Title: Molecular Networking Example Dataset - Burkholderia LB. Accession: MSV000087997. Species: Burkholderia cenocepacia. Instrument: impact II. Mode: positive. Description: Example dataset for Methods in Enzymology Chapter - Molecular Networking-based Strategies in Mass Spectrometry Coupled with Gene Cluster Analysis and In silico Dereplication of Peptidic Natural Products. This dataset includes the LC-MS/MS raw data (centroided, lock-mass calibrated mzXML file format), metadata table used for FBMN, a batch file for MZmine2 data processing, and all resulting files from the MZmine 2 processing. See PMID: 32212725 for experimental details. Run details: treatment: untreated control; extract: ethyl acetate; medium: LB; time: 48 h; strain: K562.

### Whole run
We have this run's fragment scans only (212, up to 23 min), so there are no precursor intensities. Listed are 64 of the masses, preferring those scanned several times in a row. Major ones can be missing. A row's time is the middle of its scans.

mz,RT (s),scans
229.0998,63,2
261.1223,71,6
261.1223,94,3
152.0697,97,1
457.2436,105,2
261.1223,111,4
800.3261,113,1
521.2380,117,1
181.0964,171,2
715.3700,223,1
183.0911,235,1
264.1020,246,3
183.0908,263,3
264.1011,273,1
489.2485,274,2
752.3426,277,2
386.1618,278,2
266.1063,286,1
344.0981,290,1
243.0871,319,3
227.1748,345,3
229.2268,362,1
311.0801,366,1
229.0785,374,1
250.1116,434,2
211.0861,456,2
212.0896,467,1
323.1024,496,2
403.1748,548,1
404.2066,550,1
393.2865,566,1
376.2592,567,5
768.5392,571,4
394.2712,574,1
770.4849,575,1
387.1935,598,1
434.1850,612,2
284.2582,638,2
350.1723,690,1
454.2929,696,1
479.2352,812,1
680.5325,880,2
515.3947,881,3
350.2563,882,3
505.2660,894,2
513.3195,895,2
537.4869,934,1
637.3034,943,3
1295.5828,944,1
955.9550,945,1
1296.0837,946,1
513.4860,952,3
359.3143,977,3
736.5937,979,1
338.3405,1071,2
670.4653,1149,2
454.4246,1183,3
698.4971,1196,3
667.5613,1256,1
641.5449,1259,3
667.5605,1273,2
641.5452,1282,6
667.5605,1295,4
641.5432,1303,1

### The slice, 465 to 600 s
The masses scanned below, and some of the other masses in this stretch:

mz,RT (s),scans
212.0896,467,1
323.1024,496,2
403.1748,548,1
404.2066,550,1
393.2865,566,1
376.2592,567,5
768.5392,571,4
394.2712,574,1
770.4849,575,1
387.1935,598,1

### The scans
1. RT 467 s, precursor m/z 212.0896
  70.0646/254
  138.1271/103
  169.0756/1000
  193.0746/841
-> [M+H]+ of C13H10N2O; best candidate, uncertain: 1-acetyl beta carboline, CC(=O)c1nccc2c1[nH]c1ccccc12. The selected precursor is its M+1 isotope peak.

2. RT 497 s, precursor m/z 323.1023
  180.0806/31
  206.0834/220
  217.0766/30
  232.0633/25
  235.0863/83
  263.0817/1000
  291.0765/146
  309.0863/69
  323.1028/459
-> [M+H]+ of C18H14N2O4; best candidate, uncertain: COC(=O)c1cc2c([nH]c3ccccc32)c(-c2ccc(CO)o2)n1.
Ranked candidates for C18H14N2O4 [M+H]+: 62% COC(=O)c1cc2c([nH]c3ccccc32)c(-c2ccc(CO)o2)n1; 38% not listed
Peaks: 235.0863 = C15H11N2O+ loss of C3H4O3; 263.0817 = C16H11N2O2+ loss of C2H4O2; 291.0765 = C17H11N2O3+ loss of CH4O; 309.0863 = C17H13N2O4+ loss of CH2; 323.1028 = C18H15N2O4+ (precursor)

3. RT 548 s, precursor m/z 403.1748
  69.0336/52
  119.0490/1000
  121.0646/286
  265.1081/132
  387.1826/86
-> C22H27O7+; most likely C22H26O7 as [M+H]+. No structure assigned. Likely class: Benzene and substituted derivatives. This scan alone may not settle the call.
Ranked candidates for C22H26O7 [M+H]+: 5% Cc1ccc(C2OC3COC(c4ccc(CO)cc4)OC3C(C(O)CO)O2)cc1 (in silico); 3% Cc1ccc(C2OCC3OC(c4ccc(CO)cc4)OC(C(O)CO)C3O2)cc1 (in silico); 3% Cc1ccc(C(=O)OCC(O)C(O)C(O)C2COC(c3ccc(C)cc3)O2)cc1 (in silico); 89% not listed
Peaks: 69.0336 = C4H5O+; 119.0490 = C8H7O+; 121.0646 = C8H9O+; 265.1081 = C14H17O5+

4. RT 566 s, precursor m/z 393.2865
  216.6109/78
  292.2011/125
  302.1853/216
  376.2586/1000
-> [M+NH4]+ of C21H33N3O3; best candidate, uncertain: CC(C)(C)C(=O)Nc1cc(NC(=O)C(C)(C)C)cc(NC(=O)C(C)(C)C)c1.
Ranked candidates for C21H33N3O3 [M+NH4]+: 65% CC(C)(C)C(=O)Nc1cc(NC(=O)C(C)(C)C)cc(NC(=O)C(C)(C)C)c1; 35% not listed
Peaks: 292.2011 = C16H26N3O2+; 376.2586 = C21H34N3O3+ loss of NH3

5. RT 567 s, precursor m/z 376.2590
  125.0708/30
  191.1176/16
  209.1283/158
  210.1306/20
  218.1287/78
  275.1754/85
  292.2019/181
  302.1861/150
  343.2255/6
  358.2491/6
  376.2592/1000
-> Comes out with scan 4, and the two masses fit one molecule, C21H33N3O3, as [M+NH4]+ there and [M+H]+ here. [M+H]+ of C21H33N3O3; best candidate, uncertain: CC(C)(C)C(=O)Nc1cc(NC(=O)C(C)(C)C)cc(NC(=O)C(C)(C)C)c1. Likely class: Benzene and substituted derivatives.
Ranked candidates for C21H33N3O3 [M+H]+: 69% CC(C)(C)C(=O)Nc1cc(NC(=O)C(C)(C)C)cc(NC(=O)C(C)(C)C)c1; 31% not listed
Peaks: 125.0708 = C6H9N2O+; 191.1176 = C11H15N2O+; 209.1283 = C11H17N2O2+; 218.1287 = C12H16N3O+; 275.1754 = C16H23N2O2+; 302.1861 = C17H24N3O2+ loss of C4H10O; 376.2592 = C21H34N3O3+ (precursor)

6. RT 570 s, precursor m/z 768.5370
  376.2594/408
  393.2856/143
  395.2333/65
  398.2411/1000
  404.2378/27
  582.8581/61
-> Elutes with scan 4, and together they fit one molecule, C21H33N3O3, as [M+NH4]+ there and [2M+NH4]+ here. That would make the ion C42H70N7O6+.

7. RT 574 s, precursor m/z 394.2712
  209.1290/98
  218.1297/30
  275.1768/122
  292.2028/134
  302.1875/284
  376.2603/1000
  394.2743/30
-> C21H36N3O4+; most likely C21H35N3O4 as [M+H]+. No structure assigned.
Ranked candidates for C21H35N3O4 [M+H]+: 10% CC(C)(C)C(=O)NCC1OC(Cc2cc(CN3CCCCC3)on2)CCC1O (in silico); 90% not listed
Peaks: 209.1290 = C11H17N2O2+; 275.1768 = C16H23N2O2+; 292.2028 = C16H26N3O2+; 376.2603 = C21H34N3O3+ loss of H2O

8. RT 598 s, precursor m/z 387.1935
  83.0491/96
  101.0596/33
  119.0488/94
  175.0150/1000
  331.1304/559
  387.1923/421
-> Best ion formula, uncertain: C21H27N2O5+. This scan alone may not settle the call.
Peaks: 83.0491 = C5H7O+; 119.0488 = C8H7O+; 331.1304 = C17H19N2O5+ loss of C4H8; 387.1923 = C21H27N2O5+ (precursor)

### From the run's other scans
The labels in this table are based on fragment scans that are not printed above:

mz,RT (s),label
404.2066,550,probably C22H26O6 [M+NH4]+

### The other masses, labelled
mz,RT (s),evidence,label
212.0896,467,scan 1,perhaps an isotope peak of C13H11N2O+
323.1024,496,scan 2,"tentatively COC(=O)c1cc2c([nH]c3ccccc32)c(-c2ccc(CO)o2)n1, C18H14N2O4 [M+H]+"
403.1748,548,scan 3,probably C22H26O7 [M+H]+
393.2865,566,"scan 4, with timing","probably [M+NH4]+ of the molecule that gives 376.2592 (C21H33N3O3), usually a lab contaminant"
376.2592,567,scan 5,"tentatively CC(C)(C)C(=O)Nc1cc(NC(=O)C(C)(C)C)cc(NC(=O)C(C)(C)C)c1, C21H33N3O3 [M+H]+, usually a lab contaminant"
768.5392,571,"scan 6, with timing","probably [2M+NH4]+ of the molecule that gives 376.2592 (C21H33N3O3), usually a lab contaminant"
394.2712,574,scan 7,probably C21H35N3O4 [M+H]+
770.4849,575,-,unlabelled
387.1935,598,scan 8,tentatively C21H27N2O5+

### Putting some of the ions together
- At 567 s, 3 masses probably come from one molecule, tentatively CC(C)(C)C(=O)Nc1cc(NC(=O)C(C)(C)C)cc(NC(=O)C(C)(C)C)c1 (C21H33N3O3), usually a lab contaminant: 376.2592 [M+H]+, 393.2865 [M+NH4]+ and 768.5392 [2M+NH4]+.